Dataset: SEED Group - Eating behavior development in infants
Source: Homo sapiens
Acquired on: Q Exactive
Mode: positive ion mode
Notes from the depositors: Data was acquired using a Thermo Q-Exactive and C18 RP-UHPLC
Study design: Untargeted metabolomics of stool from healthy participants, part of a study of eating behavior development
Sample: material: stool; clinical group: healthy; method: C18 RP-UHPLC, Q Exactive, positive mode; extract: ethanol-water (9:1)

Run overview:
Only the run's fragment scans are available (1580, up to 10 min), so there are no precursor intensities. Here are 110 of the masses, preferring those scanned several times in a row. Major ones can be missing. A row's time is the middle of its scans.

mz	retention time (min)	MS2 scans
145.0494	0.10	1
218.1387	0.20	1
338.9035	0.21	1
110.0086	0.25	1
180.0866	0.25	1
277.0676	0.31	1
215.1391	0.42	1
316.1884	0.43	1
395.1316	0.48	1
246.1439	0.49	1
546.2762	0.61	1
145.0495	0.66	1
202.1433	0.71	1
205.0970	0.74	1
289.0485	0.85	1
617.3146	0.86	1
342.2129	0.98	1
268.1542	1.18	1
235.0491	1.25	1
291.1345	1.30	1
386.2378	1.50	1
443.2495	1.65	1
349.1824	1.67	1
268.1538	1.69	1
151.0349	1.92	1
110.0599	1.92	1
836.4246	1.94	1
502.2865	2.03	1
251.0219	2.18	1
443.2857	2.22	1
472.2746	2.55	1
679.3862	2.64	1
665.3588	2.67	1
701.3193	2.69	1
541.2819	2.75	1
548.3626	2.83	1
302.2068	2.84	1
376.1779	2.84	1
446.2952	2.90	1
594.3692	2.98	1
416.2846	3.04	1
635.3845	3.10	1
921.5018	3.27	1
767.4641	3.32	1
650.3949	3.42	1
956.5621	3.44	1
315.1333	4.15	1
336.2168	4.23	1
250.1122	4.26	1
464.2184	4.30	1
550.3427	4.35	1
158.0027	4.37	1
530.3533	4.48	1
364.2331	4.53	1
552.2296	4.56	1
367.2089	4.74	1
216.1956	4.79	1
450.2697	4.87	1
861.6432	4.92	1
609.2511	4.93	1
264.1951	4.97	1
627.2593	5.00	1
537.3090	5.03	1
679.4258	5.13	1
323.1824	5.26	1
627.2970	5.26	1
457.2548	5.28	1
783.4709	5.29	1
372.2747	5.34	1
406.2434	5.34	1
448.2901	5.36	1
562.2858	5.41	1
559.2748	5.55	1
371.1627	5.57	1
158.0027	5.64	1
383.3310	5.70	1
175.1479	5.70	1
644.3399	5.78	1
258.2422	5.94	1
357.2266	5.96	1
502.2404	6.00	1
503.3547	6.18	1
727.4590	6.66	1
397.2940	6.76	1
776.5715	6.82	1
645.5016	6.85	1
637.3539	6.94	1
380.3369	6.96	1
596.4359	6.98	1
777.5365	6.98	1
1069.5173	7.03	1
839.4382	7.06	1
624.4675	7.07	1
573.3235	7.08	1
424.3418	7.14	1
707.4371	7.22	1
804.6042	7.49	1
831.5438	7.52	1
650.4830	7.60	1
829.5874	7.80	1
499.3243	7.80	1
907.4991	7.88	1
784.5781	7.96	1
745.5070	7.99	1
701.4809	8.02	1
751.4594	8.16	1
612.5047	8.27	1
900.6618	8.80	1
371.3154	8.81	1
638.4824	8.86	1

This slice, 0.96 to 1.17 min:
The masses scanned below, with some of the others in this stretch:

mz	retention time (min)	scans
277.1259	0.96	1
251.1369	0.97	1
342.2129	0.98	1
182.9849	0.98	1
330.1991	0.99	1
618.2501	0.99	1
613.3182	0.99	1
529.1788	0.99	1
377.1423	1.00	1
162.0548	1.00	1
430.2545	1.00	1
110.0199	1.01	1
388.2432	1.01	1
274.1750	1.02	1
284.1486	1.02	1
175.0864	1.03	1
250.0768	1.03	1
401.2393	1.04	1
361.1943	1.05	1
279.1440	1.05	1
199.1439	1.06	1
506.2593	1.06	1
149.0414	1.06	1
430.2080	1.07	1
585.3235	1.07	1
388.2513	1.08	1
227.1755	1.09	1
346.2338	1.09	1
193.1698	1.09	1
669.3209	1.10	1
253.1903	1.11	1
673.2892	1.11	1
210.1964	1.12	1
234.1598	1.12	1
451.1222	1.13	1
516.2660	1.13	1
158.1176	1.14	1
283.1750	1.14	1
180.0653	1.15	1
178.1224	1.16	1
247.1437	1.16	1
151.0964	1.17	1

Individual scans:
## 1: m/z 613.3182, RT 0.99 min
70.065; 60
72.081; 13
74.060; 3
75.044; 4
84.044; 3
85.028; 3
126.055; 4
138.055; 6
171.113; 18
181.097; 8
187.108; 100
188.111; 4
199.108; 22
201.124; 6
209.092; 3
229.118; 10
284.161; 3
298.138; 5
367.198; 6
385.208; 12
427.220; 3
Fragments with one fitting formula: 171.113 C8H15N2O2+, 72.081 C4H10N+, 70.065 C4H8N+. Commonly read as 70.065 (proline immonium), though other structures fit. Formula candidates: C26H49N2O14+, score 0.11. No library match.

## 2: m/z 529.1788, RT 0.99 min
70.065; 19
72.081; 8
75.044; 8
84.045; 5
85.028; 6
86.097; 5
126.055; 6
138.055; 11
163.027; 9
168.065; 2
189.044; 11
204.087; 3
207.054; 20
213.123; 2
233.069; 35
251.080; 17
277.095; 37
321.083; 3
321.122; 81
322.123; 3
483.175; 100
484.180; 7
Mass differences fit CH2O2 to 483.175. Fragments with one fitting formula: 138.055 C7H8NO2+, 126.055 C6H8NO2+, 86.097 C5H12N+, 85.028 C4H5O2+, 75.044 C3H7O2+, 72.081 C4H10N+, 70.065 C4H8N+. Commonly read as 70.065 (proline immonium), though other structures fit. No formula scored well. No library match.

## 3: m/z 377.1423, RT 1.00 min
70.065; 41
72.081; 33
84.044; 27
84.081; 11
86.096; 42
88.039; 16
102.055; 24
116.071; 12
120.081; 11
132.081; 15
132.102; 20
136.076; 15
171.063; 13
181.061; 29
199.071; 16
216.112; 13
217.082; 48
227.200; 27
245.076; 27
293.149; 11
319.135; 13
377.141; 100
Fragments with one fitting formula: 136.076 C8H10NO+, 132.102 C6H14NO2+, 132.081 C9H10N+, 120.081 C8H10N+, 116.071 C5H10NO2+, 102.055 C4H8NO2+, 88.039 C3H6NO2+, 86.096 C5H12N+, 84.081 C5H10N+, 84.044 C4H6NO+, 72.081 C4H10N+, 70.065 C4H8N+. Commonly read as 136.076 (tyrosine immonium), 120.081 (phenylalanine immonium), 86.096 (leucine or isoleucine immonium), though other structures fit. No formula scored well. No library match.

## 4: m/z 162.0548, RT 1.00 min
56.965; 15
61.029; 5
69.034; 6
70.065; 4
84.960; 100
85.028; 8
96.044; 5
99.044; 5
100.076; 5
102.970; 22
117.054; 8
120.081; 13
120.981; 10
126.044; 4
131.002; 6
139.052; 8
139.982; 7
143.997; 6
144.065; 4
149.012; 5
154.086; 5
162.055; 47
Ion formula probably C9H8NO2+. A better scan would help confirm this. Much of the strong signal is not assigned to this ion.

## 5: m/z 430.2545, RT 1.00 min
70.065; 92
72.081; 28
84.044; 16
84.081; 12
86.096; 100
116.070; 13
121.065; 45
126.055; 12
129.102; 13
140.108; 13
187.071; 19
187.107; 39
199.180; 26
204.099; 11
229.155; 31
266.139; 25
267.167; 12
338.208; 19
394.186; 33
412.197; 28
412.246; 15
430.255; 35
Ion formula probably C20H36N3O7+. Estimated probability 0.59.
Peaks: 70.065 C4H8N+; 72.081 C4H10N+; 84.044 C4H6NO+; 84.081 C5H10N+; 86.096 C5H12N+; 116.070 C5H10NO2+; 121.065 C8H9O+; 126.055 C6H8NO2+; 129.102 C6H13N2O+; 140.108 C8H14NO+; 187.071 C7H11N2O4+; 187.107 C8H15N2O3+; 199.180 C11H23N2O+; 229.155 C11H21N2O3+; 266.139 C14H20NO4+; 338.208 C17H28N3O4+ (loss of C3H8O3); 412.246 C20H34N3O6+ (loss of H2O); 430.255 C20H36N3O7+ precursor

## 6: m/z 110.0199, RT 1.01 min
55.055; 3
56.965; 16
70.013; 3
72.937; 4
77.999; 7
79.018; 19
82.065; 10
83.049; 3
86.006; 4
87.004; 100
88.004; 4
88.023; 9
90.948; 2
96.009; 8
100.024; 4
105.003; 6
Reads as inorganic or metal-containing ion. A better scan would help confirm this. Estimated probability 0.89.

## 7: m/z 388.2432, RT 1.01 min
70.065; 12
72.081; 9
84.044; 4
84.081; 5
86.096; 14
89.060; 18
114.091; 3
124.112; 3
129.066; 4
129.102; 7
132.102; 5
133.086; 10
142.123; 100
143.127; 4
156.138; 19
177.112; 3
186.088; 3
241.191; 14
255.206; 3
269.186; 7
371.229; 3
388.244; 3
Fragments with one fitting formula: 156.138 C9H18NO+, 142.123 C8H16NO+, 129.102 C6H13N2O+, 89.060 C4H9O2+, 86.096 C5H12N+, 72.081 C4H10N+, 70.065 C4H8N+. Commonly read as 89.060 (polyethylene glycol unit), though other structures fit. Formula candidates: C18H34N3O6+, score 0.38. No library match.

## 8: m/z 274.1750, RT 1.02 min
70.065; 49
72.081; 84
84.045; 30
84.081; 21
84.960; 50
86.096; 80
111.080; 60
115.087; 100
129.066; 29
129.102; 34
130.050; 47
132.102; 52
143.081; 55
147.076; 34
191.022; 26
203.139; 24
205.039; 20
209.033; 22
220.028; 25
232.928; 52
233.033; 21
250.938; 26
Fragments with one fitting formula: 147.076 C5H11N2O3+, 143.081 C6H11N2O2+, 132.102 C6H14NO2+, 130.050 C5H8NO3+, 129.102 C6H13N2O+, 129.066 C5H9N2O2+, 115.087 C5H11N2O+, 111.080 C7H11O+, 86.096 C5H12N+, 84.081 C5H10N+, 84.045 C4H6NO+, 72.081 C4H10N+, 70.065 C4H8N+. Commonly read as 86.096 (leucine or isoleucine immonium), 84.081 (lysine or pipecolate immonium), 84.045 (glutamate or glutamine fragment), though other structures fit. Formula candidates: C12H24N3O4+, score 0.44. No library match.

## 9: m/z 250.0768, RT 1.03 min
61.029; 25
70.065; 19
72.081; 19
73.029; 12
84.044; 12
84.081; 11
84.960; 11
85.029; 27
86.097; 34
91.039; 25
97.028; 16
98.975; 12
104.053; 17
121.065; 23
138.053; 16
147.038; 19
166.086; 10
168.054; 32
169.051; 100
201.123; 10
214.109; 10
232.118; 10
Fragments with one fitting formula: 61.029 C2H5O2+. No formula scored well. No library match.

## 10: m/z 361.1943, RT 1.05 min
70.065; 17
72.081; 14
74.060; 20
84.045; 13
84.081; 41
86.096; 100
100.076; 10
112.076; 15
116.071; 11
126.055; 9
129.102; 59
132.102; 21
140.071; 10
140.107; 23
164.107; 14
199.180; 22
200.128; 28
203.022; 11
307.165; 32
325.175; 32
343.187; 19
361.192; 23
Fragments with one fitting formula: 164.107 C10H14NO+, 140.107 C8H14NO+, 140.071 C7H10NO2+, 132.102 C6H14NO2+, 129.102 C6H13N2O+, 126.055 C6H8NO2+, 116.071 C5H10NO2+, 112.076 C6H10NO+, 100.076 C5H10NO+, 86.096 C5H12N+, 84.081 C5H10N+, 84.045 C4H6NO+, 74.060 C3H8NO+, 72.081 C4H10N+, 70.065 C4H8N+. Commonly read as 86.096 (leucine or isoleucine immonium), 84.081 (lysine or pipecolate immonium), 70.065 (proline immonium), though other structures fit. Formula candidates: C14H30N2NaO7+, score 0.09. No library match.

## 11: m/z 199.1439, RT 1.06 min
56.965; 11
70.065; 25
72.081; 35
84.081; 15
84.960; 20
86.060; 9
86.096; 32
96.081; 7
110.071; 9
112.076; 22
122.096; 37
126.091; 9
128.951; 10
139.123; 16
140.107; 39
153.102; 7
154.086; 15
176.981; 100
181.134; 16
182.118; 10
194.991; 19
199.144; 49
The ion is C10H19N2O2+. Estimated probability 0.95.
Chance of each structure for C10H18N2O2 [M+H]+: Slaframine, CC(=O)OC1CCN2CC(N)CCC12 10%; not listed 90%
Peaks: 70.065 C4H8N+; 72.081 C4H10N+; 84.081 C5H10N+; 86.060 C4H8NO+; 86.096 C5H12N+; 96.081 C6H10N+; 112.076 C6H10NO+ (loss of C4H9NO); 122.096 C8H12N+ (loss of C2H7NO2); 126.091 C7H12NO+ (loss of C3H7NO); 139.123 C8H15N2+ (loss of C2H4O2); 140.107 C8H14NO+ (loss of C2H5NO); 153.102 C8H13N2O+ (loss of C2H6O); 154.086 C8H12NO2+ (loss of C2H7N); 181.134 C10H17N2O+ (loss of H2O); 182.118 C10H16NO2+ (loss of NH3); 199.144 C10H19N2O2+ precursor

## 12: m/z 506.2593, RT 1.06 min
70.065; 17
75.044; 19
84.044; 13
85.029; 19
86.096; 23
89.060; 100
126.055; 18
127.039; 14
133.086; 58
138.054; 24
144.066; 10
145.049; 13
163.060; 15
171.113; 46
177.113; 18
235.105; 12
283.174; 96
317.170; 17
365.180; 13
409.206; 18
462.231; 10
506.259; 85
Ion C22H37N5NaO7+, likely [M+Na]+ of C22H37N5O7; structure open. A better scan would help confirm this. Estimated probability 0.84.
Peaks: 70.065 C4H8N+; 75.044 C3H7O2+; 84.044 C4H6NO+; 85.029 C4H5O2+; 86.096 C5H12N+; 89.060 C4H9O2+; 126.055 C6H8NO2+; 127.039 C6H7O3+; 138.054 C7H8NO2+; 144.066 C6H10NO3+; 171.113 C8H15N2O2+; 317.170 C14H25N2O6+; 365.180 C15H26N4NaO5+; 462.231 C20H33N5NaO6+ (loss of C2H4O); 506.259 C22H37N5NaO7+ precursor

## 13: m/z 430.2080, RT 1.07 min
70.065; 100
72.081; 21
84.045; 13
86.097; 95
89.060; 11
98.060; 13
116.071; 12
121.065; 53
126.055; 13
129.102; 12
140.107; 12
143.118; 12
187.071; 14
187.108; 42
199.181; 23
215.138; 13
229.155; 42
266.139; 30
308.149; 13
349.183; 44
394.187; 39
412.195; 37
Ion formula probably C21H28N5O5+. Estimated probability 0.59.
Peaks: 70.065 C4H8N+; 72.081 C4H10N+; 84.045 C4H6NO+; 86.097 C5H12N+; 98.060 C5H8NO+; 116.071 C5H10NO2+; 121.065 C8H9O+; 126.055 C6H8NO2+; 129.102 C6H13N2O+; 140.107 C8H14NO+; 143.118 C7H15N2O+; 187.071 C7H11N2O4+; 187.108 C8H15N2O3+; 199.181 C11H23N2O+; 215.138 C10H19N2O3+; 229.155 C11H21N2O3+; 394.187 C21H24N5O3+ (loss of 2 H2O)

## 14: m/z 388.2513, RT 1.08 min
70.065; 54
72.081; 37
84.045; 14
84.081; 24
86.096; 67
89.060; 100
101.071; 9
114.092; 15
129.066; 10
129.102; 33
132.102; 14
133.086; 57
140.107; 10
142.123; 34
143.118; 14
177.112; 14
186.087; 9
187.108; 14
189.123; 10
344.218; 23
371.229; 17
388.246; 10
Formula candidates: C20H38NO4S+, score 0.73. Assuming C20H38NO4S+: fragments: 142.123 C8H16NO+, 140.107 C8H14NO+, 132.102 C6H14NO2+, 114.092 C6H12NO+, 86.096 C5H12N+, 84.081 C5H10N+, 84.045 C4H6NO+, 72.081 C4H10N+, 70.065 C4H8N+. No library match.

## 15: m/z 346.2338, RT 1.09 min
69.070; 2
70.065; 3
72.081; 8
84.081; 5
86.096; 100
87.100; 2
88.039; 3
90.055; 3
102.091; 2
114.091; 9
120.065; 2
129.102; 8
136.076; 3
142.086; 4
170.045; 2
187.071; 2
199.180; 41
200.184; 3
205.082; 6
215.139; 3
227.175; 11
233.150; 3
Tentatively Leu-Leu-Thr, CC(C)CC(N)C(=O)NC(CC(C)C)C(=O)NC(C(=O)O)C(C)O or a related isomer (C16H31N3O5, [M+H]+). Estimated probability 0.50. Class: Polypeptides.
Peaks: 72.081 C4H10N+; 84.081 C5H10N+; 86.096 C5H12N+; 114.091 C6H12NO+; 129.102 C6H13N2O+; 199.180 C11H23N2O+; 205.082 C7H13N2O5+; 227.175 C12H23N2O2+

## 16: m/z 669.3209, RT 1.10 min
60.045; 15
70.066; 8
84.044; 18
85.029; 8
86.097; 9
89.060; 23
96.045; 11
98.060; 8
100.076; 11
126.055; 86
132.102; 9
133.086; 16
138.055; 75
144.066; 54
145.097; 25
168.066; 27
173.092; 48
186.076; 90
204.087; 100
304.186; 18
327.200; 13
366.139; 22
Fragments with one fitting formula: 173.092 C7H13N2O3+, 168.066 C8H10NO3+, 145.097 C6H13N2O2+, 144.066 C6H10NO3+, 138.055 C7H8NO2+, 132.102 C6H14NO2+, 126.055 C6H8NO2+, 100.076 C5H10NO+, 98.060 C5H8NO+, 96.045 C5H6NO+, 89.060 C4H9O2+, 86.097 C5H12N+, 85.029 C4H5O2+, 84.044 C4H6NO+, 70.066 C4H8N+, 60.045 C2H6NO+. Commonly read as 89.060 (polyethylene glycol unit), 84.044 (glutamate or glutamine fragment), though other structures fit. Formula candidates: C32H49N2O13+, score 0.08. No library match.

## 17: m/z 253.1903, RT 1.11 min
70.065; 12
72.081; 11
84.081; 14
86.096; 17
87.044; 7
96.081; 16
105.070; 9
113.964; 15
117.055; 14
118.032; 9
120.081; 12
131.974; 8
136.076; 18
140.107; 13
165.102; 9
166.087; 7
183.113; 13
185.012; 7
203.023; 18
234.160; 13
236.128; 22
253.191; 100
Fragments with one fitting formula: 166.087 C9H12NO2+, 165.102 C9H13N2O+, 140.107 C8H14NO+, 136.076 C8H10NO+, 120.081 C8H10N+, 105.070 C8H9+, 96.081 C6H10N+, 87.044 C4H7O2+, 86.096 C5H12N+, 84.081 C5H10N+, 72.081 C4H10N+, 70.065 C4H8N+. Commonly read as 136.076 (tyrosine immonium), 120.081 (phenylalanine immonium), 86.096 (leucine or isoleucine immonium), though other structures fit. No formula scored well. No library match.

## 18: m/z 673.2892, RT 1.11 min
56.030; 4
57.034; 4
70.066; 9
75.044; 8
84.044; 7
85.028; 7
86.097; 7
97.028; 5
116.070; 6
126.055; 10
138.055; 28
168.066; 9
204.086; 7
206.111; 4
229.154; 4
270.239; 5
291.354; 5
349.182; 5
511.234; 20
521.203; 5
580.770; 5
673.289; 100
Mass differences fit C12H20O10 to 349.182. Fragments with one fitting formula: 168.066 C8H10NO3+, 138.055 C7H8NO2+, 126.055 C6H8NO2+, 116.070 C5H10NO2+, 86.097 C5H12N+, 85.028 C4H5O2+, 84.044 C4H6NO+, 75.044 C3H7O2+, 70.066 C4H8N+, 57.034 C3H5O+. Commonly read as 86.097 (leucine or isoleucine immonium), 84.044 (glutamate or glutamine fragment), 70.066 (proline immonium), though other structures fit. No formula scored well. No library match.

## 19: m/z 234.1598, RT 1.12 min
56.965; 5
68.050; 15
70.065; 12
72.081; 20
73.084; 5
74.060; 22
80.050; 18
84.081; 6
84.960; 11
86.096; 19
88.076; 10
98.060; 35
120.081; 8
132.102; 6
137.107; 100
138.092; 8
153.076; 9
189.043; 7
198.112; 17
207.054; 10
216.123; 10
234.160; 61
Ion C13H20N3O+, likely [M+H]+ of C13H19N3O; structure open. Estimated probability 0.78.
Peaks: 68.050 C4H6N+; 70.065 C4H8N+; 72.081 C4H10N+; 74.060 C3H8NO+; 80.050 C5H6N+; 84.081 C5H10N+; 86.096 C5H12N+; 88.076 C4H10NO+; 98.060 C5H8NO+; 120.081 C8H10N+; 137.107 C8H13N2+ (loss of C5H7NO); 138.092 C8H12NO+ (loss of C5H8N2); 234.160 C13H20N3O+ precursor

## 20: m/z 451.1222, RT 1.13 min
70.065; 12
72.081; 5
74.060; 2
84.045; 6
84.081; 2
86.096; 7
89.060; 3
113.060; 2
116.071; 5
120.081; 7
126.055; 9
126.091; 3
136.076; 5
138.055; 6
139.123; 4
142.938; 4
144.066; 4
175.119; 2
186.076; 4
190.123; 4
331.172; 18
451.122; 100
Fragments with one fitting formula: 144.066 C6H10NO3+, 139.123 C8H15N2+, 138.055 C7H8NO2+, 136.076 C8H10NO+, 126.055 C6H8NO2+, 120.081 C8H10N+, 116.071 C5H10NO2+, 113.060 C6H9O2+, 89.060 C4H9O2+, 86.096 C5H12N+, 84.081 C5H10N+, 84.045 C4H6NO+, 74.060 C3H8NO+, 72.081 C4H10N+, 70.065 C4H8N+. Commonly read as 136.076 (tyrosine immonium), 120.081 (phenylalanine immonium), 89.060 (polyethylene glycol unit), though other structures fit. No formula scored well. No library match.

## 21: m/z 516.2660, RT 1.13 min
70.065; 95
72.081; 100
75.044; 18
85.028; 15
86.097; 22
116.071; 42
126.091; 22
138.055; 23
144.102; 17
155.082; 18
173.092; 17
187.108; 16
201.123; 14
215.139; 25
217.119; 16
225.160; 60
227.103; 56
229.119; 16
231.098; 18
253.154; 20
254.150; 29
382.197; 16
Ion C22H38N5O9+, likely [M+H]+ of C22H37N5O9; structure open. A better scan would help confirm this. Estimated probability 0.81.
Peaks: 70.065 C4H8N+; 72.081 C4H10N+; 75.044 C3H7O2+; 85.028 C4H5O2+; 86.097 C5H12N+; 116.071 C5H10NO2+; 126.091 C7H12NO+; 138.055 C7H8NO2+; 144.102 C7H14NO2+; 155.082 C7H11N2O2+; 173.092 C7H13N2O3+; 187.108 C8H15N2O3+; 201.123 C9H17N2O3+; 215.139 C10H19N2O3+; 217.119 C9H17N2O4+; 225.160 C12H21N2O2+; 227.103 C10H15N2O4+; 229.119 C10H17N2O4+; 231.098 C9H15N2O5+; 253.154 C13H21N2O3+; 254.150 C12H20N3O3+; 382.197 C18H28N3O6+

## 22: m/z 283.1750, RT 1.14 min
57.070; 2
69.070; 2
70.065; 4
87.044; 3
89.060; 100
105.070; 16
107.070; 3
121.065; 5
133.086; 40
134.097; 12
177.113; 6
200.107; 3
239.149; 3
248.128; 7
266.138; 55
[M+H]+ of C12H26O7, probably Hexaethylene glycol, OCCOCCOCCOCCOCCOCCO. Estimated probability 0.79. Class: Organooxygen compounds.
Chance of each structure for C12H26O7 [M+H]+: Hexaethylene glycol, OCCOCCOCCOCCOCCOCCO 79%; not listed 21%
Peaks: 89.060 C4H9O2+ (piece *CCOCCO); 105.070 C8H9+; 121.065 C8H9O+; 177.113 C8H17O4+ (piece *CCOCCOCCOCCO)

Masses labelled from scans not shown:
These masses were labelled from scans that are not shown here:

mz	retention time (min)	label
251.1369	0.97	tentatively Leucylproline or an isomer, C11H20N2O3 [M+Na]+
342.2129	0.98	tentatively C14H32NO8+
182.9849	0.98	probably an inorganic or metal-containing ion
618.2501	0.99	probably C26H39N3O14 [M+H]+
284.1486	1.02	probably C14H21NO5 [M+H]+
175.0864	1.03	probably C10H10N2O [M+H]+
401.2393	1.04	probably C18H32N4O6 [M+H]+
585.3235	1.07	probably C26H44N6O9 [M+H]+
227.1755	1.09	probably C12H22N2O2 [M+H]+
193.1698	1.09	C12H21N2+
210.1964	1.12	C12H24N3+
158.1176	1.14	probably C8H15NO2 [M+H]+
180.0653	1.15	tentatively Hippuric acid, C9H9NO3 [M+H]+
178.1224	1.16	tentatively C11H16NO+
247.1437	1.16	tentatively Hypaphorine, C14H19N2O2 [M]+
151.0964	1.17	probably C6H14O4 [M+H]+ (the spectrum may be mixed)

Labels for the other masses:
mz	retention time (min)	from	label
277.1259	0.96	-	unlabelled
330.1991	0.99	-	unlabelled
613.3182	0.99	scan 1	unlabelled
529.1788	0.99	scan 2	unlabelled
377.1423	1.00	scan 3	unlabelled
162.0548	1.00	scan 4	tentatively C9H8NO2+ (the spectrum may be mixed)
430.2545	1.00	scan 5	tentatively C20H36N3O7+
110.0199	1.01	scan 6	probably an inorganic or metal-containing ion
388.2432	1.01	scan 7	unlabelled
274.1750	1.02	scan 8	unlabelled
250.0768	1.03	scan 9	unlabelled
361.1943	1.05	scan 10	unlabelled
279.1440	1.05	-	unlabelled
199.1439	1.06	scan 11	C10H19N2O2+
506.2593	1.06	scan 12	probably C22H37N5O7 [M+Na]+
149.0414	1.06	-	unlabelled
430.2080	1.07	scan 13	tentatively C21H28N5O5+
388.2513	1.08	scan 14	unlabelled
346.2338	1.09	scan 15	tentatively Leu-Leu-Thr or an isomer, C16H31N3O5 [M+H]+
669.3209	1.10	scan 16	unlabelled
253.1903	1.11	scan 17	unlabelled
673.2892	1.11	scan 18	unlabelled
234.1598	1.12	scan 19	probably C13H19N3O [M+H]+
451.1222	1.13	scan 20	unlabelled
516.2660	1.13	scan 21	probably C22H37N5O9 [M+H]+
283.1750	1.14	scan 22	likely Hexaethylene glycol, C12H26O7 [M+H]+, usually a lab contaminant